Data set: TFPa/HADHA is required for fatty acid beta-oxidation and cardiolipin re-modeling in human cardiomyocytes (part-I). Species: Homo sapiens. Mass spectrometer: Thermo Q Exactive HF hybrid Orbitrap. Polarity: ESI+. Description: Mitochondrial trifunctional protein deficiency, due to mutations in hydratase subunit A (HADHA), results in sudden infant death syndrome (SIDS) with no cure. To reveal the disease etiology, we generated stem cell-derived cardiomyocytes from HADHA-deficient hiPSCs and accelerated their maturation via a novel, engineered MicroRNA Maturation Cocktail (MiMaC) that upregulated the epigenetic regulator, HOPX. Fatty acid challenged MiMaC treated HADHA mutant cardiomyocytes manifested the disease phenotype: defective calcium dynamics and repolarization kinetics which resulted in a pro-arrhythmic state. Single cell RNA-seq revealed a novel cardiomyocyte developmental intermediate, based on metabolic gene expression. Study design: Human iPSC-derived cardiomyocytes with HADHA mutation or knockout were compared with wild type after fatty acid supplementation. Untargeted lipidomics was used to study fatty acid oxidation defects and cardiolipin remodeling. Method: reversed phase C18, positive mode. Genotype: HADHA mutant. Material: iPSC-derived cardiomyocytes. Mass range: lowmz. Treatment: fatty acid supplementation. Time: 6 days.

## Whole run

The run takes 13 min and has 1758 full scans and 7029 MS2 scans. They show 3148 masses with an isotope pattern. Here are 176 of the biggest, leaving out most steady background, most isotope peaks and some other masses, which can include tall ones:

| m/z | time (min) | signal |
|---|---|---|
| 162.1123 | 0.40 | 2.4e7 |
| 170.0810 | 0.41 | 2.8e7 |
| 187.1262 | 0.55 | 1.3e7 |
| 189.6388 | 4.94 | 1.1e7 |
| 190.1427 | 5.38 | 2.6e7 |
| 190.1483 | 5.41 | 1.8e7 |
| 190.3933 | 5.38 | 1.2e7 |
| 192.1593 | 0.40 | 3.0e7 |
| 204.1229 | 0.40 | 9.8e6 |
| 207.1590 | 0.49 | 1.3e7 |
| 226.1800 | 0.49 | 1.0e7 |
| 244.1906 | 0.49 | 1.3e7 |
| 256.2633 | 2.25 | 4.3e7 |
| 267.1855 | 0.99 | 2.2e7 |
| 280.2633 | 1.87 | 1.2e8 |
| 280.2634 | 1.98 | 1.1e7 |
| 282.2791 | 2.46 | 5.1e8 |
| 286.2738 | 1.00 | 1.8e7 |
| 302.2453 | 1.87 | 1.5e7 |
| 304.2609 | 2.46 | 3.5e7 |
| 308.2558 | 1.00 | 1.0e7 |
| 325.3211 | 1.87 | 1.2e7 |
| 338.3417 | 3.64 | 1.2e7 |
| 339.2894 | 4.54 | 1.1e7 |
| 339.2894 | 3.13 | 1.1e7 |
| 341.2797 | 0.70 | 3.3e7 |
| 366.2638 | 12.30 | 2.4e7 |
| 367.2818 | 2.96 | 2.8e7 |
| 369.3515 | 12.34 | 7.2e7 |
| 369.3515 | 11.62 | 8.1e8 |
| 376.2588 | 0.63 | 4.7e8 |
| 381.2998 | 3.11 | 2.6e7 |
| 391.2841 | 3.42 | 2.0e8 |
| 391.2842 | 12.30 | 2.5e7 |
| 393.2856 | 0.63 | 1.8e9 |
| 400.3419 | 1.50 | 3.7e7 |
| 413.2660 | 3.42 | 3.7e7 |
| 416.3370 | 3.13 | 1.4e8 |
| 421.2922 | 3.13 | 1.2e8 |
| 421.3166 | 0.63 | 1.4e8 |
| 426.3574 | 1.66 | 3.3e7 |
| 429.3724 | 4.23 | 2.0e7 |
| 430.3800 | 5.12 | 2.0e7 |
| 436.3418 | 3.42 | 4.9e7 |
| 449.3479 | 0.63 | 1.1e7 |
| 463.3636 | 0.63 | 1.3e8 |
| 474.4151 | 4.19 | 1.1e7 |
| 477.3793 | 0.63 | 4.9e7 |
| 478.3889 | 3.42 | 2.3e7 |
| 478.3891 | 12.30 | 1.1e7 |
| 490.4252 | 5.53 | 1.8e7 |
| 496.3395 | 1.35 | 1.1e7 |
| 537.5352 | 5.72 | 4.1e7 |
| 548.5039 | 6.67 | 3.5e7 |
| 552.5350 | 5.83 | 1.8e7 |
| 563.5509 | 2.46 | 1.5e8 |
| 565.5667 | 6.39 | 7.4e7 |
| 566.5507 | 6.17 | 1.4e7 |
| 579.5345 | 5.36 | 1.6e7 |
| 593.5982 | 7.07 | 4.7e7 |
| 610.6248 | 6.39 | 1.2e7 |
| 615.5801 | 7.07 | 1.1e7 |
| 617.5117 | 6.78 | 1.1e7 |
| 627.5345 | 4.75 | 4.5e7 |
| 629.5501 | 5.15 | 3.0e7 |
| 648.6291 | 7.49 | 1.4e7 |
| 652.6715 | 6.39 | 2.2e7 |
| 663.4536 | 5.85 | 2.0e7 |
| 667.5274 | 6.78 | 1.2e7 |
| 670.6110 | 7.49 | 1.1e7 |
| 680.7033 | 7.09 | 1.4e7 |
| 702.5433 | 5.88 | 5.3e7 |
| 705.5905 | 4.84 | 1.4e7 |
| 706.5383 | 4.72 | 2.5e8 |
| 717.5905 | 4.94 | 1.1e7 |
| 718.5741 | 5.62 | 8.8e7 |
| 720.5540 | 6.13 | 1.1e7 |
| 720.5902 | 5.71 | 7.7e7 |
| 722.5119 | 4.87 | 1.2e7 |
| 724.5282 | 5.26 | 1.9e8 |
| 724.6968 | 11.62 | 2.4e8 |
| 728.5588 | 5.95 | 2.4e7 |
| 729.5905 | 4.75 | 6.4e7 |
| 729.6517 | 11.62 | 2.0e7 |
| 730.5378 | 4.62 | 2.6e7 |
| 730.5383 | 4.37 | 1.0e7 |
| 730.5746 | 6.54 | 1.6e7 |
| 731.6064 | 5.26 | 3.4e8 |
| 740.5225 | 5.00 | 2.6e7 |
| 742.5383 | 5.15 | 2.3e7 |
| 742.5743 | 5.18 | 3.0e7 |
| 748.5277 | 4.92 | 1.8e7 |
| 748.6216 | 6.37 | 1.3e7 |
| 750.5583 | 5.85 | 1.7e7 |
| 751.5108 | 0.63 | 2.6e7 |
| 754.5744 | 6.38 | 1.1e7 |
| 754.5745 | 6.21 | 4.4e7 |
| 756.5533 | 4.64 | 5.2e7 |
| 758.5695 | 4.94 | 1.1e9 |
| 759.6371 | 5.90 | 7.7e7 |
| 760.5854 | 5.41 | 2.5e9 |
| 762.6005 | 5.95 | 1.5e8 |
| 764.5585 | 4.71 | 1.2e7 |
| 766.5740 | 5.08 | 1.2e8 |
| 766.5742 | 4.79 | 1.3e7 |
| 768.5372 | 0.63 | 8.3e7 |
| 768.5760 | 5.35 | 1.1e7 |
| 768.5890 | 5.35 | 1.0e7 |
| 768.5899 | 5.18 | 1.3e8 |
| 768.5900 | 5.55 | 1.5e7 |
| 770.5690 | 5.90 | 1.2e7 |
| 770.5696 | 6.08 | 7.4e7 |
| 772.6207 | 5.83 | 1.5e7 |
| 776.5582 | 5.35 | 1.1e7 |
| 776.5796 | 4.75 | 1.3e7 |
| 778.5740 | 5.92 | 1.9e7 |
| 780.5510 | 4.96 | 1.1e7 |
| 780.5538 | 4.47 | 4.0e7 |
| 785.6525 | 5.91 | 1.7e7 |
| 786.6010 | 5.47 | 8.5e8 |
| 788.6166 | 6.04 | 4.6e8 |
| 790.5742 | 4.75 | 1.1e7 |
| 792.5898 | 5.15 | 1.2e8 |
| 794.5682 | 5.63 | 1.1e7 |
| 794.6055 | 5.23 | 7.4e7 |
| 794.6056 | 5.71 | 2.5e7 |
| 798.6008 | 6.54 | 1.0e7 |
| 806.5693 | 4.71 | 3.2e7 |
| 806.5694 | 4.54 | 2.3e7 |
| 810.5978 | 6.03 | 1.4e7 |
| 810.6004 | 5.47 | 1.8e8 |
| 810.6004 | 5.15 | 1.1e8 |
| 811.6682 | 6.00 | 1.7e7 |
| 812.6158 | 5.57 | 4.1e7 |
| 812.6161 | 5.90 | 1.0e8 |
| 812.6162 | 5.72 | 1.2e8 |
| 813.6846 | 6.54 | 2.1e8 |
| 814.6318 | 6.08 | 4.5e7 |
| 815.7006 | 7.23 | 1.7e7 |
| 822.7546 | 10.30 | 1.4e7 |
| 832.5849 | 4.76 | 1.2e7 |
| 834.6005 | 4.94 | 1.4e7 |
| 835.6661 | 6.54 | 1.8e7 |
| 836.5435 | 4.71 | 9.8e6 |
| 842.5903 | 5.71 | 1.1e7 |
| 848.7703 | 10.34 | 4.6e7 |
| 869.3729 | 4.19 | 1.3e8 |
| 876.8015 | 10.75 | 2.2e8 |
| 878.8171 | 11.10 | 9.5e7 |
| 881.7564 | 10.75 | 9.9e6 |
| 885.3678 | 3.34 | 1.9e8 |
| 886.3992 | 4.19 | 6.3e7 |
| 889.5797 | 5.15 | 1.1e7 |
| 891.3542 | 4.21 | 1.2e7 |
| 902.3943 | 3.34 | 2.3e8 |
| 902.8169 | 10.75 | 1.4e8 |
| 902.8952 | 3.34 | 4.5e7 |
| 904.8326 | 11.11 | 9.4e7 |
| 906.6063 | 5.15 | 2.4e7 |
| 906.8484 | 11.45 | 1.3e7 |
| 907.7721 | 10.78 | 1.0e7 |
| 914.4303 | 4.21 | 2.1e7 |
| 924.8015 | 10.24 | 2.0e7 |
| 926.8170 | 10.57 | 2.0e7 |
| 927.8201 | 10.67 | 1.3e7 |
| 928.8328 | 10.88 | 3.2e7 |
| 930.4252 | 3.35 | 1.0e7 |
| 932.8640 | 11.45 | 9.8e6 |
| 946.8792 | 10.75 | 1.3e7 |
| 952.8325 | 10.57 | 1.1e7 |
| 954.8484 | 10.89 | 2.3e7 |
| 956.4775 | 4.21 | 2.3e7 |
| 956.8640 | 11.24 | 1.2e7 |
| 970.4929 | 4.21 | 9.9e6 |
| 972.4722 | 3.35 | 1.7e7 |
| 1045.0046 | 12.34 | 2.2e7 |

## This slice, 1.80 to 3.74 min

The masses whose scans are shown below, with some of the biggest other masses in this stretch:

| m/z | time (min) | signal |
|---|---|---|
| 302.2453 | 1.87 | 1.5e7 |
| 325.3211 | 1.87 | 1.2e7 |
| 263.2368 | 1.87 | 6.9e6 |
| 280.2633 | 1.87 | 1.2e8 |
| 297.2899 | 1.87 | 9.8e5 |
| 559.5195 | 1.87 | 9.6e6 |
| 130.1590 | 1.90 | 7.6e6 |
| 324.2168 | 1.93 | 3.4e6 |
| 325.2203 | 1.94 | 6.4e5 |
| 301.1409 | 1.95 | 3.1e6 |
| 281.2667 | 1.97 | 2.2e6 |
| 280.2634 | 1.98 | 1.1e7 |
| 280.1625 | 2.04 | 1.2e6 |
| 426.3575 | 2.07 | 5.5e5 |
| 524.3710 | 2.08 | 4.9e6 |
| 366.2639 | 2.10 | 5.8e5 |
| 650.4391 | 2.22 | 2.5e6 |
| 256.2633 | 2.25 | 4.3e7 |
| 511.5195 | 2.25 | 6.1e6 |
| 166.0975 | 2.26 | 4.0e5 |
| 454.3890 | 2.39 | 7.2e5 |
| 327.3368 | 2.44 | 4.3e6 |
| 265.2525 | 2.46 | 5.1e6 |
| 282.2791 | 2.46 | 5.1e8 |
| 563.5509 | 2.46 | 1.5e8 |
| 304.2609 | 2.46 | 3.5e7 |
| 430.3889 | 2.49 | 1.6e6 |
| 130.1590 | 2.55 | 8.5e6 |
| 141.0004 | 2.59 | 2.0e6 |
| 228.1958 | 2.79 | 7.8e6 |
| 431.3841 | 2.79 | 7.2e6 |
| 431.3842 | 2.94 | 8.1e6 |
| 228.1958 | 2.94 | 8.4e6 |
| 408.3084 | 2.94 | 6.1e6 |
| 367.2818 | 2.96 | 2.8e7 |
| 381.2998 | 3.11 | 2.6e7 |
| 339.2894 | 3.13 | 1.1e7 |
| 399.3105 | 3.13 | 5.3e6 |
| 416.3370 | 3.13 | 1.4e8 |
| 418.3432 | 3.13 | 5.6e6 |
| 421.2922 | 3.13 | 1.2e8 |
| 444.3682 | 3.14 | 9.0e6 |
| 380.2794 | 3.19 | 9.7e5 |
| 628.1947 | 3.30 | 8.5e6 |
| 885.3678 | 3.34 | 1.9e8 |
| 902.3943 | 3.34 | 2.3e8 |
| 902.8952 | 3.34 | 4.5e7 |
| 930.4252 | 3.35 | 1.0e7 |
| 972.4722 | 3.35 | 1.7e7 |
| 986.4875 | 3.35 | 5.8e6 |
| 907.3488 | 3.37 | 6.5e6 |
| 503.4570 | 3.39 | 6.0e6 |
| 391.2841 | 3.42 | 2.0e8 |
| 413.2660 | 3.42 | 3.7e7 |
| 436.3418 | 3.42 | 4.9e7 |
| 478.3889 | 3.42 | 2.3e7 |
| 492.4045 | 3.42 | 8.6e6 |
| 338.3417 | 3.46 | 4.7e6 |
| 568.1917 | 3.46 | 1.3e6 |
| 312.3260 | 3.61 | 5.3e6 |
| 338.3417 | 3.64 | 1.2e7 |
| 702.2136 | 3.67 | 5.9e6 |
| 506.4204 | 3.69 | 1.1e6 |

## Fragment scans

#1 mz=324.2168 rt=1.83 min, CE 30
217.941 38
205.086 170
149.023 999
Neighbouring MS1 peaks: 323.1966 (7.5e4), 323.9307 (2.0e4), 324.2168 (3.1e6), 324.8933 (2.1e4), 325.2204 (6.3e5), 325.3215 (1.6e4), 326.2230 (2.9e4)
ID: Ion formula C18H30NO4+; adduct and structure open. Estimated probability 0.96. Class: Benzene and substituted derivatives.
Peak formulas, by exact mass: 149.023 C8H5O3+

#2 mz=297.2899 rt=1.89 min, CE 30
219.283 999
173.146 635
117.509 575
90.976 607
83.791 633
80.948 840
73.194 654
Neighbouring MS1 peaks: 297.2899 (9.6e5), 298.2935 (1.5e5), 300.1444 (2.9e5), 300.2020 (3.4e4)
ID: Ion formula C18H37N2O+; adduct and structure open. Another ion of the same compound would help confirm this. Much of the strong signal is not assigned to this ion.

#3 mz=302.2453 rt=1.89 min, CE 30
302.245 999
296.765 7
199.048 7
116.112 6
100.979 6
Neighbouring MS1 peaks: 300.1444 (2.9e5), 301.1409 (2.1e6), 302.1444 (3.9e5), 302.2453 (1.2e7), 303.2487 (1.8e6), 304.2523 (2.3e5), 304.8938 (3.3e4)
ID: Comes out with scan 2, and the two masses fit one molecule, C18H33NO, as [M+NH4]+ there and [M+Na]+ here. That would make the ion C18H33NNaO+.

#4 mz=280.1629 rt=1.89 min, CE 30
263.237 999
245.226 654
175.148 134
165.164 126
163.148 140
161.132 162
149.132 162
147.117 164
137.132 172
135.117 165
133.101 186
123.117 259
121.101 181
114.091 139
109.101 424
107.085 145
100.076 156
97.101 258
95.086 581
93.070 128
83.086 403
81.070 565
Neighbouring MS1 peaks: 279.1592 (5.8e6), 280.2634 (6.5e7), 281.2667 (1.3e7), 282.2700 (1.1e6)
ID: Tentative composition C16H23O4+. The selected precursor is its M+1 isotope peak. Estimated probability 0.84. The spectrum may be mixed.

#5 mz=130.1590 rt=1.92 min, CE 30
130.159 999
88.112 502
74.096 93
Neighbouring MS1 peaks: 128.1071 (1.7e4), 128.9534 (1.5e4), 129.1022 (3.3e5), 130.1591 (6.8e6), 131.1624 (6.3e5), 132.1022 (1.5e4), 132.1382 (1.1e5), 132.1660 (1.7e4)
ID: Ion formula C8H20N+; adduct and structure open. Estimated probability 1.00.
Peak formulas, by exact mass: 74.096 C4H12N+ loss of C4H8; 88.112 C5H14N+ loss of C3H6; 130.159 C8H20N+ (precursor)

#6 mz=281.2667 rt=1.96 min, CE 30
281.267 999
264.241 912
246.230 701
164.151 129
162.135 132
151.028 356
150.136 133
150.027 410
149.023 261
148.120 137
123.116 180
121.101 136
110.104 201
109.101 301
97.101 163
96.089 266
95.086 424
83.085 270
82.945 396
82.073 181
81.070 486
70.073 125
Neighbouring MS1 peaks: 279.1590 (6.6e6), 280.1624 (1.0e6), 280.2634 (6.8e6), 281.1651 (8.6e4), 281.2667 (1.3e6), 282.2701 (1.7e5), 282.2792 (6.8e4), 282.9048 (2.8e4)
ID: Ion formula C18H34NO+; adduct and structure open. The selected precursor is its M+1 isotope peak.

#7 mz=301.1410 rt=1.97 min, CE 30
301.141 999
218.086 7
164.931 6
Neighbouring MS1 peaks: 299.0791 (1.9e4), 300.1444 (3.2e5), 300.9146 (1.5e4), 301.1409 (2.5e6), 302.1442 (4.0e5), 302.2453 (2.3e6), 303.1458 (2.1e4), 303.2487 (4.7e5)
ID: Ion formula C16H22NaO4+; adduct and structure open. This scan alone may not settle the call.

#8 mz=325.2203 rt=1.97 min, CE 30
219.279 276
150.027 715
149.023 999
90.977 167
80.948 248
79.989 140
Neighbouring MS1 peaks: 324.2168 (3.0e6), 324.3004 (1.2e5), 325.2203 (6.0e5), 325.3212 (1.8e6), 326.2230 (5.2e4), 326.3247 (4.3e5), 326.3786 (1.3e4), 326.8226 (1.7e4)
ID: Ion formula C18H30NO4+; adduct and structure open. The selected precursor is its M+1 isotope peak. The spectrum may be mixed.

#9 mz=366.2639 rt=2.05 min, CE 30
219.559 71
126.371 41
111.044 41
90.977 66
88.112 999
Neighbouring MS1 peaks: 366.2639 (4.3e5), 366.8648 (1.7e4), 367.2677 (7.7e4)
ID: Tentative composition C21H36NO4+. Estimated probability 0.90.
Peak formulas, by exact mass: 88.112 C5H14N+; 111.044 C6H7O2+

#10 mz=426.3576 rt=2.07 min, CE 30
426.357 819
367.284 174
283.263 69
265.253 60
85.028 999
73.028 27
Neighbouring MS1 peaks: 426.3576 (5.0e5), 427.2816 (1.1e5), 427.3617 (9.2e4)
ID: Ion formula C25H48NO4+; adduct and structure open. Estimated probability 1.00. Class: Fatty Acyls.
Peak formulas, by exact mass: 85.028 C4H5O2+; 265.253 C18H33O+; 283.263 C18H35O2+; 367.284 C22H39O4+ loss of C3H9N; 426.357 C25H48NO4+ (precursor)

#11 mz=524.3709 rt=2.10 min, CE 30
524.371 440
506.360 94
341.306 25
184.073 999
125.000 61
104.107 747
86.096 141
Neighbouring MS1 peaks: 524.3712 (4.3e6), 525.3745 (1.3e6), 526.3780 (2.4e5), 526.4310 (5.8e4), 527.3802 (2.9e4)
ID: Level 3: LPC 18:0 | C26H54NO7P | [M+H]+.
Peak formulas, by exact mass: 86.096 C5H12N+; 104.107 C5H14NO+; 125.000 C2H6O4P+; 184.073 C5H15NO4P+; 506.360 C26H53NO6P+ loss of H2O; 524.371 C26H55NO7P+ (precursor)

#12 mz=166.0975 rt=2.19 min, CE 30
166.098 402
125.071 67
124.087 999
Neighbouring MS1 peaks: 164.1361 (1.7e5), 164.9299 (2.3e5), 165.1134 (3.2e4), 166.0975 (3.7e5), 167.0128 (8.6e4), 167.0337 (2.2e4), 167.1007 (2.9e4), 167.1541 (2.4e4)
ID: C8H12N3O+; most likely C8H11N3O as [M+H]+. No structure assigned. Estimated probability 0.90.
Peak formulas, by exact mass: 124.087 C6H10N3+ loss of C2H2O; 125.071 C6H9N2O+ loss of C2H3N; 166.098 C8H12N3O+ (precursor)

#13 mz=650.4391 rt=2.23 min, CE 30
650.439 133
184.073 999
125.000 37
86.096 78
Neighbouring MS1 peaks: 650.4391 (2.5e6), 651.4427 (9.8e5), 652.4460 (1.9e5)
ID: A weak lead: PC 25:1;O, C33H65NO9P, [M]+. Estimated probability 0.70.
Peak formulas, by exact mass: 86.096 C5H12N+; 184.073 C5H15NO4P+; 650.439 C33H65NO9P+ (precursor)

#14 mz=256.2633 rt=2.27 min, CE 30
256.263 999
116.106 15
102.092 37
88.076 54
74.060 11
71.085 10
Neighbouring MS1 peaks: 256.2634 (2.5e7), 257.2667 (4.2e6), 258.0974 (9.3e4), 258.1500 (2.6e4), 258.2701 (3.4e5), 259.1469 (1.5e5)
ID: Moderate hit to Palmitamide, CCCCCCCCCCCCCCCC(N)=O; C16H33NO as [M+H]+. The formula is firmer than the structure. The spectrum does not place double bonds or branches. (Lipids and lipid-like molecules > Fatty Acyls).
Peak formulas, by exact mass: 71.085 C5H11+; 74.060 C3H8NO+; 88.076 C4H10NO+; 102.092 C5H12NO+; 116.106 C6H14NO+; 256.263 C16H34NO+ (precursor)

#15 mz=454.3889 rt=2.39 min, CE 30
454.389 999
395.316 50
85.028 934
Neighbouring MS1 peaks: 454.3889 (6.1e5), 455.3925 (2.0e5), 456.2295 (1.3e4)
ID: acylcarnitine; CAR 20:1; C27H51NO4; [M+H]+.
Peak formulas, by exact mass: 85.028 C4H5O2+; 395.316 C24H43O4+ loss of C3H9N; 454.389 C27H52NO4+ (precursor)

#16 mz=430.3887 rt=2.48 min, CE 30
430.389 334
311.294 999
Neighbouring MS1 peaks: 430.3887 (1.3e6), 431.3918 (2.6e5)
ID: Tentative composition C25H52NO4+. Estimated probability 0.87.
Peak formulas, by exact mass: 311.294 C20H39O2+; 430.389 C25H52NO4+ (precursor)
Possible structures (probability): 2-(1,5-dihydroxypentan-3-ylamino)ethyl octadecanoate, CCCCCCCCCCCCCCCCCC(=O)OCCNC(CCO)CCO as [M+H]+, p=6%; bis(2-hydroxyethyl)-methyl-(2-octadecanoyloxyethyl)azanium, CCCCCCCCCCCCCCCCCC(=O)OCC[N+](C)(CCO)CCO as [M]+, p=4%; something else, p=90%

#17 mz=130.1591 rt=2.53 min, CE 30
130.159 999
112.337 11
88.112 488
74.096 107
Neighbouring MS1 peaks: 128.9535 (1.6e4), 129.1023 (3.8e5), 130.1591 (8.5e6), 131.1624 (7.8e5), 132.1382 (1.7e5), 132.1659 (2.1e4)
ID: Ion formula C8H20N+; adduct and structure open. Estimated probability 1.00. Class: Organonitrogen compounds.
Peak formulas, by exact mass: 74.096 C4H12N+ loss of C4H8; 88.112 C5H14N+ loss of C3H6; 130.159 C8H20N+ (precursor)

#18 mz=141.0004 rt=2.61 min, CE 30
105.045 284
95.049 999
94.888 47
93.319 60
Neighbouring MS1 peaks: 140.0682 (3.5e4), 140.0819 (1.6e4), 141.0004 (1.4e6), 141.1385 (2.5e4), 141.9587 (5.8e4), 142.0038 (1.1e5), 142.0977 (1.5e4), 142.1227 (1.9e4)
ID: Ion formula C6H5O2S+; adduct and structure open. This scan alone may not settle the call. Much of the strong signal is not assigned to this ion.

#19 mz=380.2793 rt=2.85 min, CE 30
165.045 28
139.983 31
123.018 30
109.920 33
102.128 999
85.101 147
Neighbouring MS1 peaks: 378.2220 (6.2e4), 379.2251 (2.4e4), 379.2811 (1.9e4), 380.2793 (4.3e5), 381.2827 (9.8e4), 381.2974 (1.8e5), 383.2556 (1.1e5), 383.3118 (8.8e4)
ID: Tentative composition C22H38NO4+. Estimated probability 0.72.
Peak formulas, by exact mass: 85.101 C6H13+; 102.128 C6H16N+

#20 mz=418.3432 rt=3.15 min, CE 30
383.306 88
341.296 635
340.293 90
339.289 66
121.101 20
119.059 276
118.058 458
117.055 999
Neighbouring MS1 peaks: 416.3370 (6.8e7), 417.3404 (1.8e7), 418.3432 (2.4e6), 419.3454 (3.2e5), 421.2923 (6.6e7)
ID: Tentative composition C23H46NO5+. The selected precursor is its M+2 isotope peak.

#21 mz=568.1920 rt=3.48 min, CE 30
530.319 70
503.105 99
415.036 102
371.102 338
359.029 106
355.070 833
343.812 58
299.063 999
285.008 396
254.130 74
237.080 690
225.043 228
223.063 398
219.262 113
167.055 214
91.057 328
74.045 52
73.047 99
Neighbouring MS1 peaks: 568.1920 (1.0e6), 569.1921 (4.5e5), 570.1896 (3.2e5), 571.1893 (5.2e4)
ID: Reads as siloxane background ion. Estimated probability 0.95.

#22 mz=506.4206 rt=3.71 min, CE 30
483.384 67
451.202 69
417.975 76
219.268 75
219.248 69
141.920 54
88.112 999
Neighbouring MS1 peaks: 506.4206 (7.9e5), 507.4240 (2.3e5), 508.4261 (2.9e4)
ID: Formula candidates: C31H56NO4+ 0.70. If right, neutral C31H55NO4, [M+H]+. Small ions: 88.112 C5H14N+.

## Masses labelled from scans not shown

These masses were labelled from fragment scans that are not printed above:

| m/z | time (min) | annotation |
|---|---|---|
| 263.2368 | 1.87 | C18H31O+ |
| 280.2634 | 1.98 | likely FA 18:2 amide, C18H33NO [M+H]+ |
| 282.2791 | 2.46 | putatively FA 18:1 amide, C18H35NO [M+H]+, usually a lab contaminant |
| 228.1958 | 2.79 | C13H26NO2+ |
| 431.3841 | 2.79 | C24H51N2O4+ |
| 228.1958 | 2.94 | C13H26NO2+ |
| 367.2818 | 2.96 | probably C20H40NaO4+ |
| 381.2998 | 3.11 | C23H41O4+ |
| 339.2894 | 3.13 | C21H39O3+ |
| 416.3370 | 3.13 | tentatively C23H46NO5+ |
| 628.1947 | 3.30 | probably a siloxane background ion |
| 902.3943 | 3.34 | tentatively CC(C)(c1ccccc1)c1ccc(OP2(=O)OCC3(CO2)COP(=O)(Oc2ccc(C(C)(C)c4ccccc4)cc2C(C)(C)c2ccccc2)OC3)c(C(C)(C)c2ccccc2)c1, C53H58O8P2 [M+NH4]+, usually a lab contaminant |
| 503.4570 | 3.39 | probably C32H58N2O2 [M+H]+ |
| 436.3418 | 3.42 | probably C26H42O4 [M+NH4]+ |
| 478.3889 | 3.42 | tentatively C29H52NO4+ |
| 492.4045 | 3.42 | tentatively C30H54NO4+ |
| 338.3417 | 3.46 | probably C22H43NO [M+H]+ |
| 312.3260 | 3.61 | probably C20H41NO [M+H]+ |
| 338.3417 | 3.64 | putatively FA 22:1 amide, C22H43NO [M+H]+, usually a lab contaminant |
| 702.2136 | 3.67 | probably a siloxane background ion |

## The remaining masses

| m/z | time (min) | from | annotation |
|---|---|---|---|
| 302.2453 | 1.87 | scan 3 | probably C18H33NNaO+, which with 280.2633, 297.2899 and 559.5195 fits [M+Na]+ of C18H33NO |
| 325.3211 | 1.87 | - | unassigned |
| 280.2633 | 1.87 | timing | probably [M+H]+ of the molecule that gives 302.2453 (C18H33NO) |
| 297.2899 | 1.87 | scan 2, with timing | probably [M+NH4]+ of the molecule that gives 302.2453 (C18H33NO) |
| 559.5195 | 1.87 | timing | probably [2M+H]+ of the molecule that gives 302.2453 (C18H33NO) |
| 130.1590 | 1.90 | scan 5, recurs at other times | C8H20N+ (perhaps background, or a peak's tail) |
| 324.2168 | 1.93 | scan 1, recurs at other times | C18H30NO4+ (perhaps background, or a peak's tail) |
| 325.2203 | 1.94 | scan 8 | perhaps an isotope peak of C18H30NO4+ |
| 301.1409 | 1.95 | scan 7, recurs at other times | probably C16H22NaO4+ (perhaps background, or a peak's tail) |
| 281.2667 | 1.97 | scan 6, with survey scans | probably an isotope peak of 280.2634 |
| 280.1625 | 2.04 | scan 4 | perhaps an isotope peak of C16H23O4+ |
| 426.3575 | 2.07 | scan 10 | C25H48NO4+ |
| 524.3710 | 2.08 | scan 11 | LPC 18:0, C26H54NO7P [M+H]+ |
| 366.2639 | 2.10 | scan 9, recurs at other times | tentatively C21H36NO4+ (perhaps background, or a peak's tail) |
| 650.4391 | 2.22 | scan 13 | tentatively PC 25:1;O, C33H65NO9P [M]+ |
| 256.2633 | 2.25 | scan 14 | tentatively Palmitamide or an isomer, C16H33NO [M+H]+, usually a lab contaminant |
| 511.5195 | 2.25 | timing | probably [2M+H]+ of the molecule that gives 256.2633 (tentatively Palmitamide or an isomer), usually a lab contaminant |
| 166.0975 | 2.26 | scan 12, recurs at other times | probably C8H11N3O [M+H]+ (perhaps background, or a peak's tail) |
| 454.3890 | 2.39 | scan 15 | CAR 20:1, C27H51NO4 [M+H]+ |
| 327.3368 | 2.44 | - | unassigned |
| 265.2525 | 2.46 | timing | probably [M+H-NH3]+ of the molecule that gives 282.2791 (putatively FA 18:1 amide), usually a lab contaminant |
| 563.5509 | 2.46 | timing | probably [2M+H]+ of the molecule that gives 282.2791 (putatively FA 18:1 amide), usually a lab contaminant |
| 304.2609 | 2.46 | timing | probably [M+Na]+ of the molecule that gives 282.2791 (putatively FA 18:1 amide), usually a lab contaminant |
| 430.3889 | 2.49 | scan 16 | tentatively C25H52NO4+ |
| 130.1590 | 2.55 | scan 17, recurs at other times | C8H20N+ (perhaps background, or a peak's tail) |
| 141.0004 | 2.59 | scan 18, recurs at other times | probably C6H5O2S+ (the spectrum may be mixed) (perhaps background, or a peak's tail) |
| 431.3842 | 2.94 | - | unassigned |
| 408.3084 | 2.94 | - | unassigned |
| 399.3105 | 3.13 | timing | probably [M+H]+ of the molecule that gives 416.3370 (tentatively C23H42O5) |
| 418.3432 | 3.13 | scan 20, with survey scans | probably an isotope peak of 416.3370 |
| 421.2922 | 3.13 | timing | probably [M+Na]+ of the molecule that gives 416.3370 (tentatively C23H42O5) |
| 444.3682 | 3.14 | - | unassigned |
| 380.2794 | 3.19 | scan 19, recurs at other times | tentatively C22H38NO4+ (perhaps background, or a peak's tail) |
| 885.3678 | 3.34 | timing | probably [M+H]+ of the molecule that gives 902.3943 (C53H58O8P2), usually a lab contaminant |
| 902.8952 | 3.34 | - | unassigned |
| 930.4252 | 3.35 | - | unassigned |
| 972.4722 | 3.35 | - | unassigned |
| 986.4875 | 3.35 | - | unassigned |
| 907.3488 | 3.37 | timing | probably [M+Na]+ of the molecule that gives 902.3943 (C53H58O8P2), usually a lab contaminant |
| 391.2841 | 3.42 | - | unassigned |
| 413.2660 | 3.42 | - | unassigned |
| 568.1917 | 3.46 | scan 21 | probably a siloxane background ion |
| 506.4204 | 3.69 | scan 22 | unassigned |

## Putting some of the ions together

- At 1.87 min, 4 masses probably come from one molecule, C18H33NO: 302.2453 [M+Na]+, 280.2633 [M+H]+, 297.2899 [M+NH4]+ and 559.5195 [2M+H]+.
- At 2.25 min, 2 masses probably come from one molecule, tentatively Palmitamide or an isomer (C16H33NO), usually a lab contaminant: 256.2633 [M+H]+ and 511.5195 [2M+H]+.
- At 2.46 min, 4 masses probably come from one molecule, putatively FA 18:1 amide (C18H35NO), usually a lab contaminant: 282.2791 [M+H]+, 304.2609 [M+Na]+, 563.5509 [2M+H]+ and 265.2525 [M+H-NH3]+.
- At 3.13 min, 3 masses probably come from one molecule, C23H42O5: 416.3370 [M+NH4]+, 399.3105 [M+H]+ and 421.2922 [M+Na]+.
- At 3.34 min, 3 masses probably come from one molecule, tentatively CC(C)(c1ccccc1)c1ccc(OP2(=O)OCC3(CO2)COP(=O)(Oc2ccc(C(C)(C)c4ccccc4)cc2C(C)(C)c2ccccc2)OC3)c(C(C)(C)c2ccccc2)c1 (C53H58O8P2), usually a lab contaminant: 902.3943 [M+NH4]+, 885.3678 [M+H]+ and 907.3488 [M+Na]+.